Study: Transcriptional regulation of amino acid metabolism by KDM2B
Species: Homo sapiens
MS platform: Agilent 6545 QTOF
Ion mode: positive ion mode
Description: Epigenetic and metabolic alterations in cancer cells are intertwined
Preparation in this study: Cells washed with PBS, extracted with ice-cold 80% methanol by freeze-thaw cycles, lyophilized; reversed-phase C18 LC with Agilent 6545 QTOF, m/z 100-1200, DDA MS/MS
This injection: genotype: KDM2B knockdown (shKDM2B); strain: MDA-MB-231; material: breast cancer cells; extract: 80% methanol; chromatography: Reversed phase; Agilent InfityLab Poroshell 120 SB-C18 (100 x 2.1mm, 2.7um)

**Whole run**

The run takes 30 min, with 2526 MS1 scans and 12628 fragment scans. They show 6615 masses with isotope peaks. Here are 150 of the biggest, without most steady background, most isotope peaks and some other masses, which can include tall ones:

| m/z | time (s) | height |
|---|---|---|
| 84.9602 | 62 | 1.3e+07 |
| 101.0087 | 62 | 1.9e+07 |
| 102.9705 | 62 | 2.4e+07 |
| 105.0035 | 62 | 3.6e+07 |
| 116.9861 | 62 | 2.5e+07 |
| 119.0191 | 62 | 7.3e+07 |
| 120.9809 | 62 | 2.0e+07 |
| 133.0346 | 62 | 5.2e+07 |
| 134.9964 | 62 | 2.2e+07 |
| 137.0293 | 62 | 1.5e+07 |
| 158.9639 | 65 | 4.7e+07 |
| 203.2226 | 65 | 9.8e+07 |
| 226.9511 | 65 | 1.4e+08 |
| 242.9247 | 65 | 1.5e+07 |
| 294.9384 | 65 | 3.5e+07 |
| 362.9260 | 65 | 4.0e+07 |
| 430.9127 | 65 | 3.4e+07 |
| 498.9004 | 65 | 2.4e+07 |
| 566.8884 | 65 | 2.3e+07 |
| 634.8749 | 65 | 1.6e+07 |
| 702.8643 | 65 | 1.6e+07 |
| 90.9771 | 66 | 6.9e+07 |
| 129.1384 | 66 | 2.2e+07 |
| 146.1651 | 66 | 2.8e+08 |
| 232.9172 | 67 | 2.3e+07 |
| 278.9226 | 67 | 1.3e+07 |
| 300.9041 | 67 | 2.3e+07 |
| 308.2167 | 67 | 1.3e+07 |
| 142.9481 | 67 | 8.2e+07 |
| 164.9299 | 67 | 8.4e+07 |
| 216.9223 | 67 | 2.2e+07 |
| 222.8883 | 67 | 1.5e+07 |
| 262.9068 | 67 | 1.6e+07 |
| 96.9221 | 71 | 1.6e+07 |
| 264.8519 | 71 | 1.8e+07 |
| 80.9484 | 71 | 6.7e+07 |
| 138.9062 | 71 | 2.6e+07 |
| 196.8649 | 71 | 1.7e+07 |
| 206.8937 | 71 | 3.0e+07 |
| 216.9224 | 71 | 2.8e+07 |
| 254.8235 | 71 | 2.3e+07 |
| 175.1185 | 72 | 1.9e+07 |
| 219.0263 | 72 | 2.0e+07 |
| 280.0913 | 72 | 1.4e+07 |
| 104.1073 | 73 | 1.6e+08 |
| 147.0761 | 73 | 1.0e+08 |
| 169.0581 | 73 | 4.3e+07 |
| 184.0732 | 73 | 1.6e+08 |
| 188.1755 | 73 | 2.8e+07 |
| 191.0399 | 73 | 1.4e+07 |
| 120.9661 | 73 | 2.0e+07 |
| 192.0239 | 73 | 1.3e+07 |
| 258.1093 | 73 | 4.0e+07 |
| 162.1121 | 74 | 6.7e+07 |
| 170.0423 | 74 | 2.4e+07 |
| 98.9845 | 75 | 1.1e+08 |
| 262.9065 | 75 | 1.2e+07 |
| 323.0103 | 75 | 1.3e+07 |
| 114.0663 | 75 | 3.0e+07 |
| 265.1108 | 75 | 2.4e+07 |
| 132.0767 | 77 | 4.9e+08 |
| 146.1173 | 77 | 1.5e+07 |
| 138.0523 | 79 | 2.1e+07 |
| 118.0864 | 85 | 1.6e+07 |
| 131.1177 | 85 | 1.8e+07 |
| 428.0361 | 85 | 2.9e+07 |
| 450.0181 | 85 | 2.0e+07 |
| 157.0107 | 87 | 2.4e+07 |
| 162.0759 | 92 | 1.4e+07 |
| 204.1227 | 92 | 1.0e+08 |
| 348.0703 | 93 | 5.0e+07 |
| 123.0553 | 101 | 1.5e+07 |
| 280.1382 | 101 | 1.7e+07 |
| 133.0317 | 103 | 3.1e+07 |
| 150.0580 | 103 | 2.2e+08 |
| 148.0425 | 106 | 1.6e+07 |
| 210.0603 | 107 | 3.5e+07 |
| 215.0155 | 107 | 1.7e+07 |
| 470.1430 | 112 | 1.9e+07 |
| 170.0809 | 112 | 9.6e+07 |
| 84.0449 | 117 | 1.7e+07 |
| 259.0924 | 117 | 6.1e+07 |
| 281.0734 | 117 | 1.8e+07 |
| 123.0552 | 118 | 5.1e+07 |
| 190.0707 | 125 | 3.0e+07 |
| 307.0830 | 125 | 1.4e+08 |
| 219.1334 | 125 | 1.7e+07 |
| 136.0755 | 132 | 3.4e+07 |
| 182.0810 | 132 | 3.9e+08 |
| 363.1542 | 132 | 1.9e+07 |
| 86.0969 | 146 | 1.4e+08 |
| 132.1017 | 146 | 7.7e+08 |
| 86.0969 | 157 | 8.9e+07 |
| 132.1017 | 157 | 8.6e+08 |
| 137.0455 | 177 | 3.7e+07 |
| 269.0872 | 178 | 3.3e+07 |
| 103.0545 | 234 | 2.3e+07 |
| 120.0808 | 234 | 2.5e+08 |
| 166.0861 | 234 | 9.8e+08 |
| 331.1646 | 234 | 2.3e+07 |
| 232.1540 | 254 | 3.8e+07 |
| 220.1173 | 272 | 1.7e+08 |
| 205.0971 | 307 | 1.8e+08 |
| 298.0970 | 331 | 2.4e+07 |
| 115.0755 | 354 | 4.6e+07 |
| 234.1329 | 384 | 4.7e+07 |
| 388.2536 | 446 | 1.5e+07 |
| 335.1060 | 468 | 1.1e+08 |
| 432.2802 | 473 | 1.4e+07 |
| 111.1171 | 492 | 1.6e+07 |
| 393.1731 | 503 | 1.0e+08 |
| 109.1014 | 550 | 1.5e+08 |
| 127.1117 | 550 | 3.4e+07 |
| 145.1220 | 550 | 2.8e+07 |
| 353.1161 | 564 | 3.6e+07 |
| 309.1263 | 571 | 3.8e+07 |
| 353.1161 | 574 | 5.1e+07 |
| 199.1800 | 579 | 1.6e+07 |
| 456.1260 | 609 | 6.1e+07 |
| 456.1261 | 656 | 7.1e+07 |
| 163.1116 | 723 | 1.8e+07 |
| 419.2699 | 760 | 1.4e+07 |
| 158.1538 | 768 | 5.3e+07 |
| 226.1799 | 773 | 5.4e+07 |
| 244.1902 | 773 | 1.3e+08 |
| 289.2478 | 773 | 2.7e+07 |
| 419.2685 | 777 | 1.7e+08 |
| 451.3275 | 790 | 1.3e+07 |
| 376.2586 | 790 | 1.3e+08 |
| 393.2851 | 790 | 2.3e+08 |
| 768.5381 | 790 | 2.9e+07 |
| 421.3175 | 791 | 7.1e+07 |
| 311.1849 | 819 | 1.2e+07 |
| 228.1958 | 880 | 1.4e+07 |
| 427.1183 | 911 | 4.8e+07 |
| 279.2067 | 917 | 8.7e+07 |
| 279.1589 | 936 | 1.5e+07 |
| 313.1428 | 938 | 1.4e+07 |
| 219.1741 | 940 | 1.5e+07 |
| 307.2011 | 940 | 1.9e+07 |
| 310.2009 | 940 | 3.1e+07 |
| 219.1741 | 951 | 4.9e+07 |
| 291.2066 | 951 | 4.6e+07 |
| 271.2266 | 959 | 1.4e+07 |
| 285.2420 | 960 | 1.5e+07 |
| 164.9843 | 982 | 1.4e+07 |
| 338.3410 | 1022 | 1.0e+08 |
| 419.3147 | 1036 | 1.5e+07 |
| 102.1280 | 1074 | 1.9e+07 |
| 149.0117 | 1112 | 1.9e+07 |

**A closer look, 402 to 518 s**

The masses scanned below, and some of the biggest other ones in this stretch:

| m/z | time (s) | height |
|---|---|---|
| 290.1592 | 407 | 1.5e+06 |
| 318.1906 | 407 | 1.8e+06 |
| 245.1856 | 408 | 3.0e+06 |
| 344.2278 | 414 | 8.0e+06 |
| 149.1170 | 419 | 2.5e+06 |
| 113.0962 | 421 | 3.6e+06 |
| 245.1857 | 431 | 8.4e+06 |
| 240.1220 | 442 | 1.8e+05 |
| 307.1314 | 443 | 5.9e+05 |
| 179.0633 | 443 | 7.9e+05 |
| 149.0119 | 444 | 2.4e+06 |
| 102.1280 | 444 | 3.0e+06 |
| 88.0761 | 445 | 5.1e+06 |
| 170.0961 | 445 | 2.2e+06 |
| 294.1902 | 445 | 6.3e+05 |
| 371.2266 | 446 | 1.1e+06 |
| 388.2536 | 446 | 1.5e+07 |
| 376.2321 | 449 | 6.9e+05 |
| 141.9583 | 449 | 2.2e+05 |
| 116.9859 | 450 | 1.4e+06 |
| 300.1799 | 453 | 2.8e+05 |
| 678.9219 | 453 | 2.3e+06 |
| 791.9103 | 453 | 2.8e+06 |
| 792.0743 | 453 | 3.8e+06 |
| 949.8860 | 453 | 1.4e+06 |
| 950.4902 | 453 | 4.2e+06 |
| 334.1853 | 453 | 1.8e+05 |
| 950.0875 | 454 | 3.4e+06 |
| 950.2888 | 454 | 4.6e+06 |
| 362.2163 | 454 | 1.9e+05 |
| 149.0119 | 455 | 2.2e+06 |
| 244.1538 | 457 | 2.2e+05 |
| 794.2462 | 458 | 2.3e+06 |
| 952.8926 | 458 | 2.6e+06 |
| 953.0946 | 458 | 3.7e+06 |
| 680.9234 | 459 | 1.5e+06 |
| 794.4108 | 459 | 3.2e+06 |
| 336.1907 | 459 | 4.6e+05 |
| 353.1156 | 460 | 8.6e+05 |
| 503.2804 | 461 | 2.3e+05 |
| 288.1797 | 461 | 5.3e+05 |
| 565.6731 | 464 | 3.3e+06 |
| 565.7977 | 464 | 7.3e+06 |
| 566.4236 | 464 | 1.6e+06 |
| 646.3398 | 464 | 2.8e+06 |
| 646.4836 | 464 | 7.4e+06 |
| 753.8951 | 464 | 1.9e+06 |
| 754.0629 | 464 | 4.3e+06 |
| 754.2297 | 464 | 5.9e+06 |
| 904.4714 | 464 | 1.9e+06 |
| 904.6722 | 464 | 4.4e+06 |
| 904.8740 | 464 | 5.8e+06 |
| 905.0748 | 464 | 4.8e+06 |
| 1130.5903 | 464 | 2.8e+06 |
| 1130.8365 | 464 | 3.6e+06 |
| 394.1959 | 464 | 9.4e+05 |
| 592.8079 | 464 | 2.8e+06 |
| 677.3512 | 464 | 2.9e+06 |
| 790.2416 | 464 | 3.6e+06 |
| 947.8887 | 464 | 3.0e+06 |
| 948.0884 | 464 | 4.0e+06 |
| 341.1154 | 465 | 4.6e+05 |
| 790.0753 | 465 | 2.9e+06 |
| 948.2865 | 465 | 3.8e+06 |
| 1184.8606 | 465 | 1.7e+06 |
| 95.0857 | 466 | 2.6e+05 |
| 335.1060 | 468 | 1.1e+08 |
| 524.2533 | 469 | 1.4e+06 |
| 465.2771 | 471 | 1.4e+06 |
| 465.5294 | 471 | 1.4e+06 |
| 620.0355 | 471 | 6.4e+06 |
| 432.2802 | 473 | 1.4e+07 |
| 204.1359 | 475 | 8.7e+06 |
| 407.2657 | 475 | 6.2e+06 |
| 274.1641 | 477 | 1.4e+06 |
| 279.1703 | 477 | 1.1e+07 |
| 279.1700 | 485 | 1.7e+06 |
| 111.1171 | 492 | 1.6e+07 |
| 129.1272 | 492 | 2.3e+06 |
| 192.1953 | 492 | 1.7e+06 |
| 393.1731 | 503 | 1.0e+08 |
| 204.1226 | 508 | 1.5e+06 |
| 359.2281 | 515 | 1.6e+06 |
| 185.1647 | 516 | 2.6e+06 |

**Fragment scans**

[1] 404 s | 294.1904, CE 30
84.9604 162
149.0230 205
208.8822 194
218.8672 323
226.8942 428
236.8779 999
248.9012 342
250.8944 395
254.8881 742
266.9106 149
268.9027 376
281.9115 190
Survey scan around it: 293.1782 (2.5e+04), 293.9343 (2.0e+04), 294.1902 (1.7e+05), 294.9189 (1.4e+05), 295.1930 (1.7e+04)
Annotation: Likely inorganic or metal-containing ion.

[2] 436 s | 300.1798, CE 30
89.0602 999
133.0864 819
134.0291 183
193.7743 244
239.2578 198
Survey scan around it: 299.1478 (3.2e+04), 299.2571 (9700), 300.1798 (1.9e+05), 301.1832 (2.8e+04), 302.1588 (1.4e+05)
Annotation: The ion is C15H26NO5+.
Assigned peaks: 133.0864: C6H13O3+; 89.0602: C4H9O2+

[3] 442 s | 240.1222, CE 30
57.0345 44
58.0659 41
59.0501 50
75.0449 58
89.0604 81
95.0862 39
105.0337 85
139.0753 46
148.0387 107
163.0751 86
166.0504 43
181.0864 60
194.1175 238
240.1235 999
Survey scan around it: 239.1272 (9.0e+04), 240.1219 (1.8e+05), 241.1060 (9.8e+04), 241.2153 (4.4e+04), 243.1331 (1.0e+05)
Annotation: The ion is C12H18NO4+.
Assigned peaks: 240.1235: precursor; 194.1175: C11H16NO2+ (loss of CH2O2); 181.0864: C10H13O3+ (loss of C2H5NO); 166.0504: C8H8NO3+ (loss of C4H10O); 163.0751: C10H11O2+ (loss of C2H7NO2); 139.0753: C8H11O2+; 105.0337: C7H5O+; 95.0862: C7H11+; 89.0604: C4H9O2+; 75.0449: C3H7O2+; 59.0501: C3H7O+; 58.0659: C3H8N+; 57.0345: C3H5O+

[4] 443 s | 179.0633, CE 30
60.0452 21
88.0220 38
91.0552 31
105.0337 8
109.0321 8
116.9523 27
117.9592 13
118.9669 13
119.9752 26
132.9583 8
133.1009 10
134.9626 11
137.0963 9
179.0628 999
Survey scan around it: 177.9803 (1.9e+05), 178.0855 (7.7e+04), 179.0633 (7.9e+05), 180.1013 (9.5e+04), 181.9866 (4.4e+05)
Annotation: Likely inorganic or metal-containing ion. This scan alone may not settle the call.

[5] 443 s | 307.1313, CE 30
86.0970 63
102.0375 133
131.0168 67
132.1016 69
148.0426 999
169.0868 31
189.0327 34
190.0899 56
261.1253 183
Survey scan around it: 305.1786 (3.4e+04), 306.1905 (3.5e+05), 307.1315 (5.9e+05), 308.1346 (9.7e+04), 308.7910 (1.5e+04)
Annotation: Ion C12H23N2O5S+, likely [M+H]+ of C12H22N2O5S; structure open. Likely class: Carboxylic acids and derivatives.
Assigned peaks: 190.0899: C8H16NO2S+; 148.0426: C5H10NO2S+; 132.1016: C6H14NO2+; 131.0168: C5H7O2S+; 102.0375: C4H8NS+; 86.0970: C5H12N+

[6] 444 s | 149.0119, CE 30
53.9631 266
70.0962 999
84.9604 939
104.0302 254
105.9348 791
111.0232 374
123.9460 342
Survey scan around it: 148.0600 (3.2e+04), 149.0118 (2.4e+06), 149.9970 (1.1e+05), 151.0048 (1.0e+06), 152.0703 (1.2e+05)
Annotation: Likely inorganic or metal-containing ion. This scan alone may not settle the call.

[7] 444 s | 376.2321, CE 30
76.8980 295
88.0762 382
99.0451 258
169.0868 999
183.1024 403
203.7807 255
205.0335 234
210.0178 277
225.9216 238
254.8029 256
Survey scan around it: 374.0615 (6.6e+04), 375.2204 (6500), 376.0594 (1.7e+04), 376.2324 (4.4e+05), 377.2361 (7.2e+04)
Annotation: Ion formula probably C18H34NO7+.
Assigned peaks: 183.1024: C10H15O3+; 169.0868: C9H13O3+; 99.0451: C5H7O2+; 88.0762: C4H10NO+

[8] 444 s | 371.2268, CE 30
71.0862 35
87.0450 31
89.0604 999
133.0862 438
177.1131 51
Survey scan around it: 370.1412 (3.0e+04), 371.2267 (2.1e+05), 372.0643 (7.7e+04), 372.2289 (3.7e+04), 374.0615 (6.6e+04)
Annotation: [M+H]+ of C16H34O9: Octaethylene glycol, OCCOCCOCCOCCOCCOCCOCCOCCO. Likely class: Organooxygen compounds.
Ranked candidates for C16H34O9 [M+H]+: 0.91 Octaethylene glycol, OCCOCCOCCOCCOCCOCCOCCOCCO; 0.09 something else
Assigned peaks: 177.1131: C8H17O4+ (*CCOCCOCCOCCO); 133.0862: C6H13O3+ (*CCOCCOCCO); 89.0604: C4H9O2+ (*CCOCCO)

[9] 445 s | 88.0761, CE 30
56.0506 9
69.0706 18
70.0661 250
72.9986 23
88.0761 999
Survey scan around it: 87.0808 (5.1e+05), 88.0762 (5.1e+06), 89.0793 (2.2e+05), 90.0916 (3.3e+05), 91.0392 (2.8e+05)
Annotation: The ion is C4H10NO+.
Ranked candidates: 0.28 Diethanolamine, OCCNCCO as [M+H-H2O]+; 0.05 1,2-dimethylaziridin-2-ol, CN1CC1(C)O as [M+H]+; 0.04 2-(1-Aziridinyl)ethanol, OCCN1CC1 as [M+H]+; 0.63 something else
Assigned peaks: 88.0761: precursor; 70.0661: C4H8N+ (loss of H2O)

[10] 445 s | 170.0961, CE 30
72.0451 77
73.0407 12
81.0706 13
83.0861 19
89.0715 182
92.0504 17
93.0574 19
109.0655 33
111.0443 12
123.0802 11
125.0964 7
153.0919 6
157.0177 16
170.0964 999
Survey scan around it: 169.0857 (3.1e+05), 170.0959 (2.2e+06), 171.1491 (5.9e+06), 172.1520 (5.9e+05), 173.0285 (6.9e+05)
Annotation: The ion is C12H12N+.

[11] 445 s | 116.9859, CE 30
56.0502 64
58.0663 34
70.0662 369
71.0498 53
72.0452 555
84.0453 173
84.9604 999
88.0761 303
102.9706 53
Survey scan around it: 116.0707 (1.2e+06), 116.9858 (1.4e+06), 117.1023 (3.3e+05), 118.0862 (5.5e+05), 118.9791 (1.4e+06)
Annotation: Precursor loses CH4O to 84.9604.

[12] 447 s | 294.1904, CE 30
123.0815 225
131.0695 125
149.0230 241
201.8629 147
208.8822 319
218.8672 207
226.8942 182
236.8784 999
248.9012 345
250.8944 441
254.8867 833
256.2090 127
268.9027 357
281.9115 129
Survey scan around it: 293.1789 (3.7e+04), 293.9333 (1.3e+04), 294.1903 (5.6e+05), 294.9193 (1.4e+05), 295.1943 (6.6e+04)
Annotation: Likely inorganic or metal-containing ion.

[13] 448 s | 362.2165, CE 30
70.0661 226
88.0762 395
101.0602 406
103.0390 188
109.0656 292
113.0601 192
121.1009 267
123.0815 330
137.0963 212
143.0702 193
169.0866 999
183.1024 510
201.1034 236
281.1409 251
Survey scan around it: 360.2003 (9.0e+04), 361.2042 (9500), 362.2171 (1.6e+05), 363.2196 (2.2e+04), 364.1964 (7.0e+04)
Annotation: Ion formula probably C17H32NO7+.
Assigned peaks: 183.1024: C10H15O3+; 169.0866: C9H13O3+; 143.0702: C7H11O3+; 137.0963: C9H13O+; 123.0815: C8H11O+; 121.1009: C9H13+; 113.0601: C6H9O2+; 109.0656: C7H9O+; 103.0390: C4H7O3+; 101.0602: C5H9O2+

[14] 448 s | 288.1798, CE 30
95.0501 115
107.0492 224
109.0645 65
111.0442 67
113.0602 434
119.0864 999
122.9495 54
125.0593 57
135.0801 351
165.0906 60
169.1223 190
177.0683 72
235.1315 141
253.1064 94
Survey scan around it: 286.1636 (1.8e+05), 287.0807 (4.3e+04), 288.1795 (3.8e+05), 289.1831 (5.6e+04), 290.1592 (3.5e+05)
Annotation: Ion C14H26NO5+, likely [M+NH4]+ of C14H22O5; structure open.
Assigned peaks: 169.1223: C10H17O2+; 135.0801: C9H11O+; 125.0593: C7H9O2+; 119.0864: C9H11+; 113.0602: C6H9O2+; 111.0442: C6H7O2+; 109.0645: C7H9O+; 107.0492: C7H7O+; 95.0501: C6H7O+

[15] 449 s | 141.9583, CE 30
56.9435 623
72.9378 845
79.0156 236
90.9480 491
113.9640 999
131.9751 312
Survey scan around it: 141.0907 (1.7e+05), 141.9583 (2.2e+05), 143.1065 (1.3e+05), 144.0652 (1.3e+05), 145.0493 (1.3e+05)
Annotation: Likely inorganic or metal-containing ion.

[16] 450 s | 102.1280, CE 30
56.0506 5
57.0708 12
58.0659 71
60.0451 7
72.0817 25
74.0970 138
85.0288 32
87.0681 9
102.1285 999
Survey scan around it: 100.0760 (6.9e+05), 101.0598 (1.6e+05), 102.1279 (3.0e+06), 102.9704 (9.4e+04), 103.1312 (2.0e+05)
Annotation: [M+H]+ of C6H15N, probably Triethylamine, CCN(CC)CC. Likely class: Organonitrogen compounds.
Ranked candidates for C6H15N [M+H]+: 0.76 Triethylamine, CCN(CC)CC; 0.24 something else
Assigned peaks: 102.1285: precursor; 74.0970: C4H12N+ (loss of C2H4); 72.0817: C4H10N+ (loss of C2H6); 58.0659: C3H8N+ (loss of C3H8); 57.0708: C4H9+ (loss of C2H7N)

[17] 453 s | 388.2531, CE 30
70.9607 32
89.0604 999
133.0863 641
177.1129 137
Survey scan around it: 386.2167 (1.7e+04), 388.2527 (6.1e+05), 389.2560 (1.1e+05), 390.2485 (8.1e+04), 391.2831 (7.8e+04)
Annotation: Elutes with scan 8, and together they fit one molecule, C16H34O9, as [M+H]+ there and [M+NH4]+ here. [M+NH4]+ of C16H34O9: Octaethylene glycol, OCCOCCOCCOCCOCCOCCOCCOCCO. Likely class: Organooxygen compounds.
Ranked candidates for C16H34O9 [M+NH4]+: 0.91 Octaethylene glycol, OCCOCCOCCOCCOCCOCCOCCOCCO; 0.09 something else
Assigned peaks: 177.1129: C8H17O4+ (*CCOCCOCCOCCO); 133.0863: C6H13O3+ (*CCOCCOCCO); 89.0604: C4H9O2+ (*CCOCCO)

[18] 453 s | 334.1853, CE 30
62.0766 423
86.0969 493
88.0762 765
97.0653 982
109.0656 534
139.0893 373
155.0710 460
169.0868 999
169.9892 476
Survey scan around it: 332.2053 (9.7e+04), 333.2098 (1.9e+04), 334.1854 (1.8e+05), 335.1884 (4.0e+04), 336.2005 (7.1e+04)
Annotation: Ion formula probably C15H28NO7+.
Ranked candidates for C15H24O7 [M+NH4]+: 0.12 CCC(OC(=O)C(C)C)C1CC(OC(C)=O)C(OC(C)=O)O1; 0.88 something else
Assigned peaks: 169.0868: C9H13O3+; 155.0710: C8H11O3+; 109.0656: C7H9O+; 97.0653: C6H9O+; 88.0762: C4H10NO+; 86.0969: C5H12N+

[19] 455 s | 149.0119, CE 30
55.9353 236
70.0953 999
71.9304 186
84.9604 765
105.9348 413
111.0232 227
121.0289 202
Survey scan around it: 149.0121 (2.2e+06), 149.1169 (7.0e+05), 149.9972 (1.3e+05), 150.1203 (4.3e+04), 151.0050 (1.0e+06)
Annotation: Likely inorganic or metal-containing ion.

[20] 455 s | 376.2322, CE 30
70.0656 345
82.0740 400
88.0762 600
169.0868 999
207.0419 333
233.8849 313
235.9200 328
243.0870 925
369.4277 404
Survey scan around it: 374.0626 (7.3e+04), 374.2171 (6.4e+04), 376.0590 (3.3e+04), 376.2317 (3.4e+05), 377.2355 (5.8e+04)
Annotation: Ion formula probably C18H34NO7+. Some main peaks are unassigned, so the spectrum may be mixed.

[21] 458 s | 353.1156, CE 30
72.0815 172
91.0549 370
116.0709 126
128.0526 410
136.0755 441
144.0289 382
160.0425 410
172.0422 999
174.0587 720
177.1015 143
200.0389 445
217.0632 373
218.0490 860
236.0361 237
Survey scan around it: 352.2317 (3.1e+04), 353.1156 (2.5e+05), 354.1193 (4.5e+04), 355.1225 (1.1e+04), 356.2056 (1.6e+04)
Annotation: Ion C16H21N2O5S+, likely [M+H]+ of C16H20N2O5S; structure open. Likely class: Carboxylic acids and derivatives.
Ranked candidates for C16H20N2O5S [M+H]+: 0.43 Benzylpenicilloic acid, CC1(C)SC(C(NC(=O)Cc2ccccc2)C(=O)O)NC1C(=O)O; 0.10 CC1(C)C(C(=O)O)N2C(=O)C(NC(=O)Cc3ccccc3)C2[SH]1O; 0.03 CC(C)(S)C(NC=C(NC(=O)Cc1ccccc1)C(=O)O)C(=O)O; 0.44 something else
Assigned peaks: 218.0490: C8H12NO4S+; 200.0389: C8H10NO3S+; 174.0587: C7H12NO2S+; 160.0425: C6H10NO2S+; 144.0289: C5H6NO4+; 136.0755: C8H10NO+; 128.0526: C6H10NS+; 116.0709: C5H10NO2+; 91.0549: C7H7+; 72.0815: C4H10N+

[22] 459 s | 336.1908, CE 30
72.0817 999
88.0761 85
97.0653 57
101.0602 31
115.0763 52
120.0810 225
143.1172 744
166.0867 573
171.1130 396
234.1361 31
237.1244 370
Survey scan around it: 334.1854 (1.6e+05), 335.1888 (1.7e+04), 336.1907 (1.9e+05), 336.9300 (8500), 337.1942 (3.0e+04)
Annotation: [M+H]+ of C17H25N3O4; a weak lead is Ala-Val-Phe, CC(N)C(=O)NC(C(=O)NC(Cc1ccccc1)C(=O)O)C(C)C or something close to it. Likely class: Polypeptides.
Ranked candidates for C17H25N3O4 [M+H]+: 0.25 Ala-Val-Phe, CC(N)C(=O)NC(C(=O)NC(Cc1ccccc1)C(=O)O)C(C)C; 0.07 Val-Ala-Phe, CC(NC(=O)C(N)C(C)C)C(=O)NC(Cc1ccccc1)C(=O)O; 0.68 something else
Assigned peaks: 237.1244: C12H17N2O3+ (loss of C5H9NO); 171.1130: C8H15N2O2+; 166.0867: C9H12NO2+; 120.0810: C8H10N+; 115.0763: C6H11O2+; 97.0653: C6H9O+; 88.0761: C4H10NO+; 72.0817: C4H10N+

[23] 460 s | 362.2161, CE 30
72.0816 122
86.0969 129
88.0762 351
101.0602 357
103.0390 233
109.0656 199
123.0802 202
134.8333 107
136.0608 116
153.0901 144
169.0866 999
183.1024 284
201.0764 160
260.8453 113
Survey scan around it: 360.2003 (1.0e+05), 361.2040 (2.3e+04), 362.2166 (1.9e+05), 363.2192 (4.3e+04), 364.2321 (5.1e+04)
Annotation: Ion formula probably C17H32NO7+.
Assigned peaks: 201.0764: C9H13O5+; 183.1024: C10H15O3+; 169.0866: C9H13O3+; 123.0802: C8H11O+; 109.0656: C7H9O+; 103.0390: C4H7O3+; 101.0602: C5H9O2+

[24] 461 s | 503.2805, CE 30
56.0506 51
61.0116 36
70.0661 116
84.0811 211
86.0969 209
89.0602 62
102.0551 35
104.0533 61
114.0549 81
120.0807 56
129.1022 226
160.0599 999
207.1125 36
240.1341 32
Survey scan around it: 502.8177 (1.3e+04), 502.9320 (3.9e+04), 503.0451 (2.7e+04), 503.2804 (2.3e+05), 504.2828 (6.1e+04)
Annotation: The ion is C20H43N2O12+. This scan alone may not settle the call.

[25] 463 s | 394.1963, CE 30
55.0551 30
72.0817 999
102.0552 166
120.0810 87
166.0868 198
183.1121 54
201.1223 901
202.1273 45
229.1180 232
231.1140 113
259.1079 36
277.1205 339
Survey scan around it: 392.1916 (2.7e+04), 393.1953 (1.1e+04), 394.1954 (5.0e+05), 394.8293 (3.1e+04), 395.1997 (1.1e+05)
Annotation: [M+H]+ of C19H27N3O6; a weak lead is Val-Glu-Phe, CC(C)C(N)C(=O)NC(CCC(=O)O)C(=O)NC(Cc1ccccc1)C(=O)O or something close to it. Likely class: Carboxylic acids and derivatives.
Assigned peaks: 231.1140: C13H15N2O2+; 166.0868: C9H12NO2+; 120.0810: C8H10N+; 102.0552: C4H8NO2+; 72.0817: C4H10N+

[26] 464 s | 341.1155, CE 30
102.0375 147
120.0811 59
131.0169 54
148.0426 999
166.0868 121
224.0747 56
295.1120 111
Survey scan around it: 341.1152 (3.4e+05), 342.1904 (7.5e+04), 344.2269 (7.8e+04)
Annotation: Ion C15H21N2O5S+, likely [M+H]+ of C15H20N2O5S; structure open. Likely class: Carboxylic acids and derivatives.
Ranked candidates for C15H20N2O5S [M+H]+: 0.07 CC(NC(CS)C(=O)O)C(=O)NC(Cc1ccccc1)C(=O)O (in silico); 0.06 CC(NC(CS)C(=O)NC(Cc1ccccc1)C(=O)O)C(=O)O (in silico); 0.87 something else
Assigned peaks: 295.1120: C14H19N2O3S+ (loss of CH2O2); 224.0747: C11H14NO2S+; 166.0868: C9H12NO2+; 148.0426: C5H10NO2S+; 131.0169: C5H7O2S+; 120.0811: C8H10N+; 102.0375: C4H8NS+

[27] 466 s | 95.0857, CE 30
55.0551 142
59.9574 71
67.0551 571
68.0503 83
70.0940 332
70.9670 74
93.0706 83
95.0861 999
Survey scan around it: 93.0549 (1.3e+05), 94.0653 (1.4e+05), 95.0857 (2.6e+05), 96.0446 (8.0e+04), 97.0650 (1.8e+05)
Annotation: Ion C7H11+, likely [M+H-H2O]+ of C7H12O; structure open. This scan alone may not settle the call.
Ranked candidates for C7H12O [M+H-H2O]+: 0.19 2E,4Z-Heptadien-1-ol, CCC=CC=CCO; 0.81 something else
Assigned peaks: 95.0861: precursor; 67.0551: C5H7+ (loss of C2H4); 55.0551: C4H7+ (loss of C3H4)

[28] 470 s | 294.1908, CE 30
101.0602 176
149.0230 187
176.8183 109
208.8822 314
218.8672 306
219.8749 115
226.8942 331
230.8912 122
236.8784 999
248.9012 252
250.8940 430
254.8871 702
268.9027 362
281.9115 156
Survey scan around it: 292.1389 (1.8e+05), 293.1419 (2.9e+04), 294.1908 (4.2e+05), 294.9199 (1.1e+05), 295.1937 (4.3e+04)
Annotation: Likely inorganic or metal-containing ion.

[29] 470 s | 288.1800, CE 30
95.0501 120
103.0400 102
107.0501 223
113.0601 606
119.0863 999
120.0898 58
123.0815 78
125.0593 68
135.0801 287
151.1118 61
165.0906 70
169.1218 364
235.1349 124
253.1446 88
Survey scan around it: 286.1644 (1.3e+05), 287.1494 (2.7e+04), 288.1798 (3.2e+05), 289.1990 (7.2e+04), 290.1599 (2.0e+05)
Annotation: Ion C14H26NO5+, likely [M+NH4]+ of C14H22O5; structure open.
Assigned peaks: 253.1446: C14H21O4+ (loss of H2O + NH3); 151.1118: C10H15O+; 135.0801: C9H11O+; 125.0593: C7H9O2+; 123.0815: C8H11O+; 119.0863: C9H11+; 113.0601: C6H9O2+; 107.0501: C7H7O+; 103.0400: C4H7O3+; 95.0501: C6H7O+

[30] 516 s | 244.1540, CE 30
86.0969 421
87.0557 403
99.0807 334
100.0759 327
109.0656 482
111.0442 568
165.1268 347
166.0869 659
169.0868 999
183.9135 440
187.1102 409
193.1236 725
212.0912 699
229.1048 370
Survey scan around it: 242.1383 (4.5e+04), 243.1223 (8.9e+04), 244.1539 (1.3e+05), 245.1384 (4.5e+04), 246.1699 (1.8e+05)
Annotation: Ion formula probably C12H22NO4+.
Assigned peaks: 169.0868: C9H13O3+ (loss of C3H9NO); 166.0869: C9H12NO2+; 111.0442: C6H7O2+; 109.0656: C7H9O+; 100.0759: C5H10NO+; 99.0807: C6H11O+; 86.0969: C5H12N+

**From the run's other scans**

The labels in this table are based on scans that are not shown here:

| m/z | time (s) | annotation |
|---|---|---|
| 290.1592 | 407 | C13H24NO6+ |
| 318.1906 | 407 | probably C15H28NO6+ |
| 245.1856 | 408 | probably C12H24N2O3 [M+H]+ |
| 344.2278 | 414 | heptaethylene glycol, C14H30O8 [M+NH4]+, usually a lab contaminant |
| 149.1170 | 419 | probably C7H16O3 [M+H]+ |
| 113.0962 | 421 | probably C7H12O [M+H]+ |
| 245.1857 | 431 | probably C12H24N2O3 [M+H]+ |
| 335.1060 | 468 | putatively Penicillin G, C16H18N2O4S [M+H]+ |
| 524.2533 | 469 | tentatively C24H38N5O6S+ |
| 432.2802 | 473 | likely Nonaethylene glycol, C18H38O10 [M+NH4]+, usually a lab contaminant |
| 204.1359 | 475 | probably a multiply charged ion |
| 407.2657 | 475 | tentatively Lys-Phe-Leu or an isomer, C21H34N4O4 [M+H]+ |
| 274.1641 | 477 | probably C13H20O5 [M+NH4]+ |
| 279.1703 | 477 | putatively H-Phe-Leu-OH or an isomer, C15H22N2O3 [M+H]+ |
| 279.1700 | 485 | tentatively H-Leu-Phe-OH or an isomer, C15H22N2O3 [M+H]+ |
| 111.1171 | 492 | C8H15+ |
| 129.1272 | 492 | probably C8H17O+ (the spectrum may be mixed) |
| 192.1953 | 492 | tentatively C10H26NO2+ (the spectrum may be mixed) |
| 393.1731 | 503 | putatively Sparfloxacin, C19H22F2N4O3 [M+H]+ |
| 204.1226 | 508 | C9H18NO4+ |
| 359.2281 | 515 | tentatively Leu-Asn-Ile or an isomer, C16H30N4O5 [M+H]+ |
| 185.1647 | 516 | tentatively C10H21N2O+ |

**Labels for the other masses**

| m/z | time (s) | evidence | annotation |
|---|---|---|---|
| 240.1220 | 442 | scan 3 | C12H18NO4+ |
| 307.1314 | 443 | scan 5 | probably C12H22N2O5S [M+H]+ |
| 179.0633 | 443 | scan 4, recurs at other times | probably an inorganic or metal-containing ion (perhaps background, or a peak's tail) |
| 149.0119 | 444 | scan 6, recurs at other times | probably an inorganic or metal-containing ion (perhaps background, or a peak's tail) |
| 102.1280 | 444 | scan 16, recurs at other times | likely Triethylamine, C6H15N [M+H]+, usually a lab contaminant (perhaps background, or a peak's tail) |
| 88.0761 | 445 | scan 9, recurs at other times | C4H10NO+ (perhaps background, or a peak's tail) |
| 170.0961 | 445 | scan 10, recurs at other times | probably C12H12N+ (perhaps background, or a peak's tail) |
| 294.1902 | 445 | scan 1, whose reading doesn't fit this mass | unassigned |
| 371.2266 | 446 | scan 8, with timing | probably [M+H]+ of the molecule that gives 388.2536 (Octaethylene glycol), usually a lab contaminant |
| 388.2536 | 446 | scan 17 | Octaethylene glycol, C16H34O9 [M+NH4]+, usually a lab contaminant |
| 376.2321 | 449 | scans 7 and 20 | tentatively C18H34NO7+ |
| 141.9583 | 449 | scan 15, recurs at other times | probably an inorganic or metal-containing ion (perhaps background, or a peak's tail) |
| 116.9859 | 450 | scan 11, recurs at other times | unassigned (perhaps background, or a peak's tail) |
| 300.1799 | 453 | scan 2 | C15H26NO5+ |
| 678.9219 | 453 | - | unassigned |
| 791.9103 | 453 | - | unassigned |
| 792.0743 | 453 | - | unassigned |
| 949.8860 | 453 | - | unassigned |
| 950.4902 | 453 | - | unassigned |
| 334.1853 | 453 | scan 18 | tentatively C15H28NO7+ |
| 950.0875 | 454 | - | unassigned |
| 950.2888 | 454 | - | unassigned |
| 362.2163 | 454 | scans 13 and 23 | tentatively C17H32NO7+ |
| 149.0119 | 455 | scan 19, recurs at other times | probably an inorganic or metal-containing ion (perhaps background, or a peak's tail) |
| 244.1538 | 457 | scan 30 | tentatively C12H22NO4+ |
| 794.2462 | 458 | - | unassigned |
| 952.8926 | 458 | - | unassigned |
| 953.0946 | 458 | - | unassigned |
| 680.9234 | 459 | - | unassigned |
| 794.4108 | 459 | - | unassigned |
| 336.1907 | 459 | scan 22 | tentatively Ala-Val-Phe or an isomer, C17H25N3O4 [M+H]+ |
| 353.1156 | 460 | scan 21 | probably C16H20N2O5S [M+H]+ |
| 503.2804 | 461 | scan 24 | probably C20H43N2O12+ |
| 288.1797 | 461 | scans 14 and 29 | probably C14H22O5 [M+NH4]+ |
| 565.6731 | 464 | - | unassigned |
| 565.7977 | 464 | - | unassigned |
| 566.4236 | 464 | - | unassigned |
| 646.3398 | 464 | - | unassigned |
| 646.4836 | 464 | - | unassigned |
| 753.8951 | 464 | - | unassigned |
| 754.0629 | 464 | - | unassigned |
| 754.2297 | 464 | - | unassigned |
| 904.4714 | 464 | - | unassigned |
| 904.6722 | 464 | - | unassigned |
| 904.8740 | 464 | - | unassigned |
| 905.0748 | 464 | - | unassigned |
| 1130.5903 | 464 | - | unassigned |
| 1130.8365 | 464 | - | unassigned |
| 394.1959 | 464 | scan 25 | tentatively Val-Glu-Phe or an isomer, C19H27N3O6 [M+H]+ |
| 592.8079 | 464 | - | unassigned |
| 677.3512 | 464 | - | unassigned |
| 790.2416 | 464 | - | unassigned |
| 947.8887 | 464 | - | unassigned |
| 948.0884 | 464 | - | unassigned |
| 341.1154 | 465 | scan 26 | probably C15H20N2O5S [M+H]+ |
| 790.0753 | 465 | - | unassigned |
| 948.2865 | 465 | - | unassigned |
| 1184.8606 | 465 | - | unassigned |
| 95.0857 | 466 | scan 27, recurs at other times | probably C7H12O [M+H-H2O]+ (perhaps background, or a peak's tail) |
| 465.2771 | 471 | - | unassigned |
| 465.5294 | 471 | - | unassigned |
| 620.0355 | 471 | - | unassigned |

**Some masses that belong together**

- At 446 s, 2 masses probably come from one molecule, Octaethylene glycol (C16H34O9), usually a lab contaminant: 388.2536 [M+NH4]+ and 371.2266 [M+H]+.